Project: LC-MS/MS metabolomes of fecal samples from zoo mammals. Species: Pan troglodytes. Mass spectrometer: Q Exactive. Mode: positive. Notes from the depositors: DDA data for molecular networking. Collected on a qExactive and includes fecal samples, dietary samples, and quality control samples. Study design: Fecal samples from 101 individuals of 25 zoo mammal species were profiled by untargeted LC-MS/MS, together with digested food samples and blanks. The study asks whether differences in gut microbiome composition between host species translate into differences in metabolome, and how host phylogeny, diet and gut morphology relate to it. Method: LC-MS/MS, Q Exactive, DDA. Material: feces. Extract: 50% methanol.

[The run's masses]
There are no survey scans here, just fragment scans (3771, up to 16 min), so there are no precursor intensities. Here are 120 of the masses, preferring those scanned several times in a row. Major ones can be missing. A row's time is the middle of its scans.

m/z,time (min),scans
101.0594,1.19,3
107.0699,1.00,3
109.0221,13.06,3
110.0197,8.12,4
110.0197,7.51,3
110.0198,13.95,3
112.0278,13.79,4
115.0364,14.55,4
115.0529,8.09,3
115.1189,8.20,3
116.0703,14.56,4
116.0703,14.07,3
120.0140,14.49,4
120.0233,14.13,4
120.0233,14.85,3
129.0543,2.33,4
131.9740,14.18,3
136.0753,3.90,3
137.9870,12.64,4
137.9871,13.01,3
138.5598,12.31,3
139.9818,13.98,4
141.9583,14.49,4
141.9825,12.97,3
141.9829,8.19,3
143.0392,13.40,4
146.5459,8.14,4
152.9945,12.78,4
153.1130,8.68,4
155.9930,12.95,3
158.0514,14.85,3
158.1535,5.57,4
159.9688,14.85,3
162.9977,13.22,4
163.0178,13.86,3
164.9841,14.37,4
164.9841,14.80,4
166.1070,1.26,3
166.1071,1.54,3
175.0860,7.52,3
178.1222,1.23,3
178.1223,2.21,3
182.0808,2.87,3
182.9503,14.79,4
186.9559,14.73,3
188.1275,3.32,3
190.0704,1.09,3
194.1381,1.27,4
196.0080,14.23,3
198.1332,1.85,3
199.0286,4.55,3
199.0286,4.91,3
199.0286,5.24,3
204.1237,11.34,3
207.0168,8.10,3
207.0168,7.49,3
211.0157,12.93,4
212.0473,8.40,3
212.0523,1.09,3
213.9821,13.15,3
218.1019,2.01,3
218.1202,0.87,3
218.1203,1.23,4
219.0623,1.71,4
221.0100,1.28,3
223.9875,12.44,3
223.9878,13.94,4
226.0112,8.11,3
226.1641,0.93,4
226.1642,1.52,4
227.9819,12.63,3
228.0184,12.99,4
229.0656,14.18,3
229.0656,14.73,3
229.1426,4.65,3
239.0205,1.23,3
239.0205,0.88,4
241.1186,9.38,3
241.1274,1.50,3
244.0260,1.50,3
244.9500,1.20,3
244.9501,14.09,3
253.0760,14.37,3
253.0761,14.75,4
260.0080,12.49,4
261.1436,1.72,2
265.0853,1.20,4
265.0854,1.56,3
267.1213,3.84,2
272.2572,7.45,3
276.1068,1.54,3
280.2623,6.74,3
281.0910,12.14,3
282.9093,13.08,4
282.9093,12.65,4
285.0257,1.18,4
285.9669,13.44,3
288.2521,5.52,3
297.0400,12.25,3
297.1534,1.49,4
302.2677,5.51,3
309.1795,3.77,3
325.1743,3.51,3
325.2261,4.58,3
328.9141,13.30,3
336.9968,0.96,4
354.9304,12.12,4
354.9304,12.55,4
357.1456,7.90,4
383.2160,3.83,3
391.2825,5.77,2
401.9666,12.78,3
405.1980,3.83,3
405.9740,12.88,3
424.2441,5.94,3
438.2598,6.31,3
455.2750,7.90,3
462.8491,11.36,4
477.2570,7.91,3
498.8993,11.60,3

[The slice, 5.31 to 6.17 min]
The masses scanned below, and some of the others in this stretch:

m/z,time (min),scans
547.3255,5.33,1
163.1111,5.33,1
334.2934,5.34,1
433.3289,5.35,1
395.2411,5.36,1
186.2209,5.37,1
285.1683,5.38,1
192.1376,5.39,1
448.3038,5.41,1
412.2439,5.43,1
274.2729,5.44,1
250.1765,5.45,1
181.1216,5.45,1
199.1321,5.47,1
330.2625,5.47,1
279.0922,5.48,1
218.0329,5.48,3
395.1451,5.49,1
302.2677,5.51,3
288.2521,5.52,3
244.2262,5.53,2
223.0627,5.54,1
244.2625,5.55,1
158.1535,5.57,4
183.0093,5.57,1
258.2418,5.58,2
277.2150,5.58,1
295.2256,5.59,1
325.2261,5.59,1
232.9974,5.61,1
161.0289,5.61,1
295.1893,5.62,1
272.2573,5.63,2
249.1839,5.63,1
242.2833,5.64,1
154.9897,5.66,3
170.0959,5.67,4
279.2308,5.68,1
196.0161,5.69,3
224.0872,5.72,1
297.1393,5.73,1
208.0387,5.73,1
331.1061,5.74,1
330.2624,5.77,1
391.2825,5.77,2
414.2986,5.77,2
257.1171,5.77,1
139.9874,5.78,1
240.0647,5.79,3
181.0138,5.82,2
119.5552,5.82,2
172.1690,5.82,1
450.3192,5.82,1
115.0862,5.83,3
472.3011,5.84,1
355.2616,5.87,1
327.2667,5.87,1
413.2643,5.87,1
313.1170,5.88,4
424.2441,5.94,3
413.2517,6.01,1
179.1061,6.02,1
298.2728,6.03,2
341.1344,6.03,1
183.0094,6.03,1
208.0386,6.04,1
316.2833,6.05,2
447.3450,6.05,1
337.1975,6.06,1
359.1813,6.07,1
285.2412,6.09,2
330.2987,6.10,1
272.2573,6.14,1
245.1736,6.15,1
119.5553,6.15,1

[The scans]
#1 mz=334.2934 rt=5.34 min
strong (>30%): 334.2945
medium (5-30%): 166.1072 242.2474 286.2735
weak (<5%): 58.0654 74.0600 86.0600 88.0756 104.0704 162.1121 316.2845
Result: The ion is C18H40NO4+.
Annotated peaks:
m/z 58.0654 C3H8N+
m/z 74.0600 C3H8NO+
m/z 86.0600 C4H8NO+
m/z 88.0756 C4H10NO+
m/z 104.0704 C4H10NO2+
m/z 162.1121 C7H16NO3+ loss of C11H24O
m/z 166.1072 C6H16NO4+ loss of C12H24
m/z 242.2474 C15H32NO+ loss of C3H8O3
m/z 286.2735 C17H36NO2+ loss of CH4O2
m/z 316.2845 C18H38NO3+ loss of H2O
m/z 334.2945 C18H40NO4+ precursor

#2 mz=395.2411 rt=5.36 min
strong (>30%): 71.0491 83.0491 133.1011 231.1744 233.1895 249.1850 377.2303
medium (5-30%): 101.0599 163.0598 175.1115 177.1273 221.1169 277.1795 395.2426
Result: Likely formula C22H34O6 ([M+H]+, ion C22H35O6+).
Annotated peaks:
m/z 71.0491 C4H7O+
m/z 83.0491 C5H7O+
m/z 101.0599 C5H9O2+
m/z 133.1011 C10H13+
m/z 163.0598 C6H11O5+
m/z 175.1115 C12H15O+
m/z 177.1273 C12H17O+
m/z 221.1169 C13H17O3+ loss of C9H18O3
m/z 231.1744 C16H23O+ loss of C6H12O5
m/z 233.1895 C16H25O+ loss of C6H10O5
m/z 249.1850 C16H25O2+ loss of C6H10O4
m/z 277.1795 C17H25O3+ loss of C5H10O3
m/z 395.2426 C22H35O6+ precursor

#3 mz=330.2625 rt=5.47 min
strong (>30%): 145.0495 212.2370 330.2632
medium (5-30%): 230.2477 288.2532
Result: Likely formula C18H35NO4 ([M+H]+, ion C18H36NO4+).
Annotated peaks:
m/z 145.0495 C6H9O4+ loss of C12H27N
m/z 212.2370 C14H30N+ loss of C4H6O4
m/z 230.2477 C14H32NO+ loss of C4H4O3
m/z 288.2532 C16H34NO3+ loss of C2H2O
m/z 330.2632 C18H36NO4+ precursor

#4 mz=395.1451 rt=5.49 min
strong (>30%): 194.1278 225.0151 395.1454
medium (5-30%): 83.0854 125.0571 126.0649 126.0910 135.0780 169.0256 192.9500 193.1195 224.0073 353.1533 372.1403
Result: The ion is C21H24NaO6+. Class: Coumarins and derivatives.
Annotated peaks:
m/z 83.0854 C6H11+
m/z 125.0571 C5H10NaO2+
m/z 135.0780 C7H12NaO+
m/z 169.0256 C9H6NaO2+
m/z 193.1195 C10H18NaO2+
m/z 225.0151 C11H6NaO4+ loss of C10H18O2
m/z 395.1454 C21H24NaO6+ precursor

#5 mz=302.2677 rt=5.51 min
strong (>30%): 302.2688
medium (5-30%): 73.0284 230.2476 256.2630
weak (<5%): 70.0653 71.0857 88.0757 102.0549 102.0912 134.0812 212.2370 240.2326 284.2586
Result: Likely formula C17H35NO3 ([M+H]+, ion C17H36NO3+).
Annotated peaks:
m/z 70.0653 C4H8N+
m/z 71.0857 C5H11+
m/z 73.0284 C3H5O2+
m/z 88.0757 C4H10NO+
m/z 102.0549 C4H8NO2+
m/z 102.0912 C5H12NO+
m/z 134.0812 C5H12NO3+ loss of C12H24
m/z 212.2370 C14H30N+ loss of C3H6O3
m/z 230.2476 C14H32NO+ loss of C3H4O2
m/z 240.2326 C15H30NO+ loss of C2H6O2
m/z 256.2630 C16H34NO+ loss of CH2O2
m/z 284.2586 C17H34NO2+ loss of H2O
m/z 302.2688 C17H36NO3+ precursor

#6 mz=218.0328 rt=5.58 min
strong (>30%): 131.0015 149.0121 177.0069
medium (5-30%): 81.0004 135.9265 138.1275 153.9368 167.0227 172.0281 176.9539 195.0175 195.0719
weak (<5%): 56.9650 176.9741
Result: Reads as metal adduct ion. This scan alone may not settle the call.

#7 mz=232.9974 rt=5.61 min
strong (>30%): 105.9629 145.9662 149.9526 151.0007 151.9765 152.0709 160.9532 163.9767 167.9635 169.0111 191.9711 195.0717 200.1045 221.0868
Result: Reads as inorganic or metal-containing ion.

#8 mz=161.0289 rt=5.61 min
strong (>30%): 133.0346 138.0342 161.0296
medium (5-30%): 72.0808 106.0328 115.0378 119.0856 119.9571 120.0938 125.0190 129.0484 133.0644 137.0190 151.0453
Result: Reads as magnesium adduct ion (MgC4H9O5+).

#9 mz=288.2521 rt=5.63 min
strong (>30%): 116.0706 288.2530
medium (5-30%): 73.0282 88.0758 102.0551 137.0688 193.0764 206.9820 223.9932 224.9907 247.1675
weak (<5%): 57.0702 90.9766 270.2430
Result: Likely formula C16H33NO3 ([M+H]+, ion C16H34NO3+). Class: Carboxylic acids and derivatives.
Ranked candidates for C16H33NO3 [M+H]+:
2-(dodecylamino)-3-hydroxybutanoic acid, CCCCCCCCCCCCNC(C(=O)O)C(C)O (11%)
Lauryl diethanolamide, CCCCCCCCCCCC(=O)N(CCO)CCO (8%)
something else (81%)
Annotated peaks:
m/z 57.0702 C4H9+
m/z 73.0282 C3H5O2+
m/z 88.0758 C4H10NO+
m/z 102.0551 C4H8NO2+ loss of C12H26O
m/z 116.0706 C5H10NO2+ loss of C11H24O
m/z 270.2430 C16H32NO2+ loss of H2O
m/z 288.2530 C16H34NO3+ precursor

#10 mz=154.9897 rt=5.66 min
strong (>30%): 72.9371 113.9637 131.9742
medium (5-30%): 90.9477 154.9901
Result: Reads as inorganic or metal-containing ion.

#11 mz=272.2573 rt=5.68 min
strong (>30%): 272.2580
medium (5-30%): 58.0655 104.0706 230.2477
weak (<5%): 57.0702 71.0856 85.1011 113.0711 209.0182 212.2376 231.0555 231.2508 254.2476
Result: The ion is C16H34NO2+.
Ranked candidates for C16H33NO2 [M+H]+:
2-(Dodecyldimethylammonio)acetate, CCCCCCCCCCCC[N+](C)(C)CC(=O)[O-] (30%)
N-dodecyl-N-(2-hydroxyethyl)acetamide, CCCCCCCCCCCCN(CCO)C(C)=O (7%)
something else (63%)
Annotated peaks:
m/z 57.0702 C4H9+
m/z 58.0655 C3H8N+
m/z 71.0856 C5H11+
m/z 85.1011 C6H13+ loss of C10H21NO2
m/z 104.0706 C4H10NO2+ loss of C12H24
m/z 212.2376 C14H30N+ loss of C2H4O2
m/z 230.2477 C14H32NO+ loss of C2H2O
m/z 254.2476 C16H32NO+ loss of H2O
m/z 272.2580 C16H34NO2+ precursor

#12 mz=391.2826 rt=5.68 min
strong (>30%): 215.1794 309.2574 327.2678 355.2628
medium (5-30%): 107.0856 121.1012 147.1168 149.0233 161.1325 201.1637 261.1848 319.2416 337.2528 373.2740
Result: Putatively 12-Ketolithocholic acid (C24H38O4, [M+H]+): CC(CCC(=O)O)C1CCC2C3CCC4CC(O)CCC4(C)C3CC(=O)C12C.
Annotated peaks:
m/z 107.0856 C8H11+
m/z 121.1012 C9H13+
m/z 147.1168 C11H15+
m/z 161.1325 C12H17+
m/z 201.1637 C15H21+ loss of C9H18O4
m/z 215.1794 C16H23+ loss of C8H16O4
m/z 261.1848 C17H25O2+ loss of C7H14O2
m/z 309.2574 C23H33+
m/z 319.2416 C24H31+
m/z 327.2678 C23H35O+ loss of CH2O2 + H2O
m/z 337.2528 C24H33O+ loss of 3 H2O
m/z 355.2628 C24H35O2+ loss of 2 H2O
m/z 373.2740 C24H37O3+ loss of H2O

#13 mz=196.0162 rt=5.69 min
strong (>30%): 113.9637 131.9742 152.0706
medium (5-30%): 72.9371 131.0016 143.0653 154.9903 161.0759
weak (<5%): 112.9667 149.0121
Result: Reads as iron adduct ion (FeC6H10N3O+).

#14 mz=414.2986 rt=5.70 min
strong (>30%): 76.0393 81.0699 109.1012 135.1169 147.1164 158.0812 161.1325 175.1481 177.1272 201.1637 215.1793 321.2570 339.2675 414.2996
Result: The ion is C26H40NO3+.
Annotated peaks:
m/z 76.0393 C2H6NO2+
m/z 81.0699 C6H9+
m/z 109.1012 C8H13+
m/z 135.1169 C10H15+
m/z 147.1164 C11H15+
m/z 158.0812 C7H12NO3+
m/z 161.1325 C12H17+
m/z 175.1481 C13H19+
m/z 177.1272 C12H17O+
m/z 201.1637 C15H21+
m/z 215.1793 C16H23+ loss of C10H17NO3
m/z 321.2570 C24H33+ loss of C2H7NO3
m/z 339.2675 C24H35O+ loss of C2H5NO2
m/z 414.2996 C26H40NO3+ precursor

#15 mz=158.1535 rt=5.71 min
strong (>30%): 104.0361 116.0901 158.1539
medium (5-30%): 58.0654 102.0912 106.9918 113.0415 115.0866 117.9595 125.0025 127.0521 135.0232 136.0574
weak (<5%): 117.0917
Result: Tentative composition C9H20NO+. Some main peaks are unassigned, so the spectrum may be mixed.

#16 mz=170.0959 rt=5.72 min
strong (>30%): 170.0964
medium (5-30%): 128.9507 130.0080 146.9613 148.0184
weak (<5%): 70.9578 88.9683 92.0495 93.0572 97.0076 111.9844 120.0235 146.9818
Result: Tentative composition C12H12N+.

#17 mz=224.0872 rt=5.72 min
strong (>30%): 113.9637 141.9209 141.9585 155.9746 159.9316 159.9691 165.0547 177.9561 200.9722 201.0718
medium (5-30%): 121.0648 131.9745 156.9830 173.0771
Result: By mass alone: 121.0648 C8H9O+.

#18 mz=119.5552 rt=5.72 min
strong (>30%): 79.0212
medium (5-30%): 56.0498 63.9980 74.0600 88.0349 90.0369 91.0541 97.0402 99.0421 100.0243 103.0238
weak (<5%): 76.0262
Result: No annotation.

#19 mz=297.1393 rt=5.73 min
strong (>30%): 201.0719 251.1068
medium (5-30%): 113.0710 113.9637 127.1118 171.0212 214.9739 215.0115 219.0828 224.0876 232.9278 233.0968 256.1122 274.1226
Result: By mass alone: 113.0710 C5H9N2O+.

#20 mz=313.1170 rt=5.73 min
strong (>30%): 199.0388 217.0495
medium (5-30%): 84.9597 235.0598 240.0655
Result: Tentative formulas, best first: C17H17N2O4+ 0.88. The first would be C17H16N2O4 as [M+H]+. Assuming C17H17N2O4+: assigned product ions: 240.0655 C14H10NO3+, 217.0495 C12H9O4+, 199.0388 C12H7O3+.

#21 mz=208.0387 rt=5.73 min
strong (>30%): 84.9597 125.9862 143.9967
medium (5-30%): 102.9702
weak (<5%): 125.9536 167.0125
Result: Reads as calcium adduct ion (CaC7H10N3O2+).

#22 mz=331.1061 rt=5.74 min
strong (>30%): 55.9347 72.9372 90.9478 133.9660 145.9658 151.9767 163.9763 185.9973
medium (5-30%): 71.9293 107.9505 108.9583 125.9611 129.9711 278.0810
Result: Reads as iron adduct ion (FeC13H25NO5+).

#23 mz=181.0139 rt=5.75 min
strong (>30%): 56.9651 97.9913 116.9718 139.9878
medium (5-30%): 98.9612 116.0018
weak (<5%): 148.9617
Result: Reads as inorganic or metal-containing ion.

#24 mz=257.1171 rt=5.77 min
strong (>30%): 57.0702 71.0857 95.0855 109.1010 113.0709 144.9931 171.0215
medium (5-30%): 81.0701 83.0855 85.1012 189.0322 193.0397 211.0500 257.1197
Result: By mass alone: 113.0709 C5H9N2O+, 109.1010 C8H13+, 95.0855 C7H11+, 85.1012 C6H13+, 83.0855 C6H11+, 81.0701 C6H9+, 71.0857 C5H11+, 57.0702 C4H9+.

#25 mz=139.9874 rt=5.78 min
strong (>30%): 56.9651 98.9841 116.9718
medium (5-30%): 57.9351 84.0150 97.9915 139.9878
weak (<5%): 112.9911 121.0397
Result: Reads as inorganic or metal-containing ion.

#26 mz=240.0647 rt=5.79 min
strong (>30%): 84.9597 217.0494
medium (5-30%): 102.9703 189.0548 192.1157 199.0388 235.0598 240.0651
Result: Reads as calcium adduct ion (CaC8H14N3O3+).

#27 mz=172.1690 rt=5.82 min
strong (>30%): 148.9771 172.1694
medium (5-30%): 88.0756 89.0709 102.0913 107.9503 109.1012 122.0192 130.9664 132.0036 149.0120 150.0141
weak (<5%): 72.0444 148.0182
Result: Likely formula C10H21NO ([M+H]+, ion C10H22NO+).

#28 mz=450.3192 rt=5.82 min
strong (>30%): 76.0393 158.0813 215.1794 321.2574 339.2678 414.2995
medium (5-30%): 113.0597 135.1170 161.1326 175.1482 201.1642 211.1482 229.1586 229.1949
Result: Glycoursodeoxycholic acid, C26H43NO5, [M+H]+, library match (level 2). SMILES CC(CCC(=O)NCC(=O)O)C1CCC2C3C(O)CC4CC(O)CCC4(C)C3CCC12C The isomer glycodeoxycholic acid (CC(CCC(=O)NCC(=O)O)C1CCC2C3CCC4CC(O)CCC4(C)C3CC(O)C12C) fits about as well.
Annotated peaks:
m/z 76.0393 C2H6NO2+
m/z 135.1170 C10H15+
m/z 158.0813 C7H12NO3+
m/z 161.1326 C12H17+
m/z 175.1482 C13H19+
m/z 201.1642 C15H21+
m/z 211.1482 C16H19+
m/z 215.1794 C16H23+
m/z 229.1586 C16H21O+
m/z 229.1949 C17H25+
m/z 321.2574 C24H33+
m/z 339.2678 C24H35O+
m/z 414.2995 C26H40NO3+ loss of 2 H2O

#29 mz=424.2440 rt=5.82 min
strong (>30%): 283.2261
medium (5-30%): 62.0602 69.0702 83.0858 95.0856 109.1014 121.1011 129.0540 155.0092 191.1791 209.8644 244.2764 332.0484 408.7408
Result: [M+H]+ of LPE 14:1, C19H38NO7P (rule-based lipid annotation).
Annotated peaks:
m/z 62.0602 C2H8NO+
m/z 69.0702 C5H9+
m/z 83.0858 C6H11+
m/z 95.0856 C7H11+
m/z 109.1014 C8H13+
m/z 121.1011 C9H13+
m/z 129.0540 C6H9O3+
m/z 191.1791 C14H23+
m/z 283.2261 C17H31O3+ loss of C2H8NO4P

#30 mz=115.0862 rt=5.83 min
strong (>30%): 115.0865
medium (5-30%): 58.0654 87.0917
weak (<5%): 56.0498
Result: [M+H]+ of C5H10N2O; best candidate, uncertain: 1,3-Dimethyl-2-imidazolidinone, CN1CCN(C)C1=O.
Ranked candidates for C5H10N2O [M+H]+:
1,3-Dimethyl-2-imidazolidinone, CN1CCN(C)C1=O (68%)
1-methylpiperazin-2-one, CN1CCNCC1=O (7%)
something else (25%)
Annotated peaks:
m/z 56.0498 C3H6N+ loss of C2H5NO
m/z 58.0654 C3H8N+ loss of C2H3NO
m/z 87.0917 C4H11N2+ loss of CO
m/z 115.0865 C5H11N2O+ precursor

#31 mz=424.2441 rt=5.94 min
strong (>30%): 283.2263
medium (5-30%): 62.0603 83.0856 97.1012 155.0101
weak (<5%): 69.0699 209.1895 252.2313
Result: lysophosphatidylethanolamine; LPE 14:1; C19H38NO7P; [M+H]+. Double-bond position and branching are not determined.
Annotated peaks:
m/z 62.0603 C2H8NO+
m/z 69.0699 C5H9+
m/z 83.0856 C6H11+
m/z 97.1012 C7H13+
m/z 155.0101 C3H8O5P+
m/z 209.1895 C14H25O+
m/z 252.2313 C16H30NO+ loss of C3H9O6P
m/z 283.2263 C17H31O3+ loss of C2H8NO4P

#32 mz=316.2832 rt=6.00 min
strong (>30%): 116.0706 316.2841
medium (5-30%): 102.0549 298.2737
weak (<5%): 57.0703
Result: The ion is C18H38NO3+.
Annotated peaks:
m/z 57.0703 C4H9+
m/z 102.0549 C4H8NO2+
m/z 116.0706 C5H10NO2+
m/z 298.2737 C18H36NO2+ loss of H2O
m/z 316.2841 C18H38NO3+ precursor

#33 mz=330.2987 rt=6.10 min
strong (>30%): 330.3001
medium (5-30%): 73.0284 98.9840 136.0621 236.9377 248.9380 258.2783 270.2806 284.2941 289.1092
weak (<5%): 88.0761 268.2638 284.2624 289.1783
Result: The ion is C19H40NO3+.

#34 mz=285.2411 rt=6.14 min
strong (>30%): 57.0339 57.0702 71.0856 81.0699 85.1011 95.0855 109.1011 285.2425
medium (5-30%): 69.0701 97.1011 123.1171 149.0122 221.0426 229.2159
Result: The ion is C17H33O3+.
Annotated peaks:
m/z 57.0339 C3H5O+
m/z 57.0702 C4H9+
m/z 69.0701 C5H9+
m/z 71.0856 C5H11+
m/z 81.0699 C6H9+
m/z 85.1011 C6H13+
m/z 95.0855 C7H11+ loss of C10H22O3
m/z 97.1011 C7H13+ loss of C10H20O3
m/z 109.1011 C8H13+ loss of C9H20O3
m/z 123.1171 C9H15+ loss of C8H18O3
m/z 229.2159 C14H29O2+ loss of C3H4O
m/z 285.2425 C17H33O3+ precursor

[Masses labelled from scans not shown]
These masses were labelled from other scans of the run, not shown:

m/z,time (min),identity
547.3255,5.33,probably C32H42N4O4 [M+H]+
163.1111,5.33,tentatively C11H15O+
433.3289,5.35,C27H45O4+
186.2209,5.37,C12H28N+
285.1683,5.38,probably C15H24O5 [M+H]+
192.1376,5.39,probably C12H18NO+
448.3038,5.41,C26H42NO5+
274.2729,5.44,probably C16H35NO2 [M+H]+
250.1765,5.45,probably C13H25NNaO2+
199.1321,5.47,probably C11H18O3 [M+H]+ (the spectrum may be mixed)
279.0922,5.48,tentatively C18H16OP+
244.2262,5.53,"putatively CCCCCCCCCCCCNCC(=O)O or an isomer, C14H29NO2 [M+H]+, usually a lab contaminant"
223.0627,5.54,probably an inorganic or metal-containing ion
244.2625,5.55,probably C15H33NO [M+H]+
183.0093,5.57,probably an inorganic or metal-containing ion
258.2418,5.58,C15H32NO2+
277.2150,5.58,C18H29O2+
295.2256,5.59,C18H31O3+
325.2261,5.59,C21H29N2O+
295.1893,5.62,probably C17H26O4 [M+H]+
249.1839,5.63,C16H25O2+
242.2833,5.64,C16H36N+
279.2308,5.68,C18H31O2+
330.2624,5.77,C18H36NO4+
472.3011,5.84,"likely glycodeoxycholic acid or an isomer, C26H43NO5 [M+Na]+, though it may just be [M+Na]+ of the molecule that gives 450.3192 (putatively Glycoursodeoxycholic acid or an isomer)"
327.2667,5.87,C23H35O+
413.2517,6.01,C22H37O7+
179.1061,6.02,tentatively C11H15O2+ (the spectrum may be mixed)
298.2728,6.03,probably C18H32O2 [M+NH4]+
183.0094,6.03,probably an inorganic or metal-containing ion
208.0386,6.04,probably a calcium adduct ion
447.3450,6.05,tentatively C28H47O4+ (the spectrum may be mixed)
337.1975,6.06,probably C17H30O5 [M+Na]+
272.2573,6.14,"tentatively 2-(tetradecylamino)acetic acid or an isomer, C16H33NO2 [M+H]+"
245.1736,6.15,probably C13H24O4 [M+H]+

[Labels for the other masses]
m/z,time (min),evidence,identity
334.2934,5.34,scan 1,C18H40NO4+
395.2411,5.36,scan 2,probably C22H34O6 [M+H]+
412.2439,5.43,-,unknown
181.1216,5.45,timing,probably [M+H-H2O]+ of the molecule that gives 199.1321 (C11H18O3)
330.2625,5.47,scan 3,probably C18H35NO4 [M+H]+
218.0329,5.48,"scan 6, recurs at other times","probably a metal adduct ion (perhaps background, or a peak's tail)"
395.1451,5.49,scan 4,C21H24NaO6+
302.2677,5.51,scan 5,probably C17H35NO3 [M+H]+
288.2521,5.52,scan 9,probably C16H33NO3 [M+H]+
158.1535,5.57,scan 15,tentatively C9H20NO+ (the spectrum may be mixed)
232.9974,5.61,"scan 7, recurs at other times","probably an inorganic or metal-containing ion (perhaps background, or a peak's tail)"
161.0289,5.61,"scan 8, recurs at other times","probably a magnesium adduct ion (perhaps background, or a peak's tail)"
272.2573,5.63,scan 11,C16H34NO2+
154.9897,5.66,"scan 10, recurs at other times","probably an inorganic or metal-containing ion (perhaps background, or a peak's tail)"
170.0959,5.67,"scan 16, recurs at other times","tentatively C12H12N+ (perhaps background, or a peak's tail)"
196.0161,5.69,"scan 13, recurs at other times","probably an iron adduct ion (perhaps background, or a peak's tail)"
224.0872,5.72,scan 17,unknown
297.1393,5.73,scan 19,unknown
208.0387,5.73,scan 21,probably a calcium adduct ion
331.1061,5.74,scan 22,probably an iron adduct ion
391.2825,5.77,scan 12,"putatively 12-Ketolithocholic acid, C24H38O4 [M+H]+"
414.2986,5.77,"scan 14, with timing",probably [M+H-2H2O]+ of the molecule that gives 450.3192 (putatively Glycoursodeoxycholic acid or an isomer)
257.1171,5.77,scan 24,unknown
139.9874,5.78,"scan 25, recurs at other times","probably an inorganic or metal-containing ion (perhaps background, or a peak's tail)"
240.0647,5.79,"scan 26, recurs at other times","probably a calcium adduct ion (perhaps background, or a peak's tail)"
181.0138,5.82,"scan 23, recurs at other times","probably an inorganic or metal-containing ion (perhaps background, or a peak's tail)"
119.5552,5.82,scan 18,unknown
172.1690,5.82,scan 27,probably C10H21NO [M+H]+
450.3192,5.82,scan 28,"putatively Glycoursodeoxycholic acid or an isomer, C26H43NO5 [M+H]+"
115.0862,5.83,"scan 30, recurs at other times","tentatively 1,3-Dimethyl-2-imidazolidinone, C5H10N2O [M+H]+ (perhaps background, or a peak's tail)"
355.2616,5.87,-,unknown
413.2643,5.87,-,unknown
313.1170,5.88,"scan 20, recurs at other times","unknown (perhaps background, or a peak's tail)"
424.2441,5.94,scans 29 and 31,"LPE 14:1, C19H38NO7P [M+H]+"
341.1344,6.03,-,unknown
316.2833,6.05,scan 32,C18H38NO3+
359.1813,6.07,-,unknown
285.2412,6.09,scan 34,C17H33O3+
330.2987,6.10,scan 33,probably C19H40NO3+
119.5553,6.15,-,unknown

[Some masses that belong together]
- At 5.47 min, 2 masses probably come from one molecule, C11H18O3: 199.1321 [M+H]+ and 181.1216 [M+H-H2O]+.
- At 5.82 min, 2 masses probably come from one molecule, putatively Glycoursodeoxycholic acid or an isomer (C26H43NO5): 450.3192 [M+H]+ and 414.2986 [M+H-2H2O]+.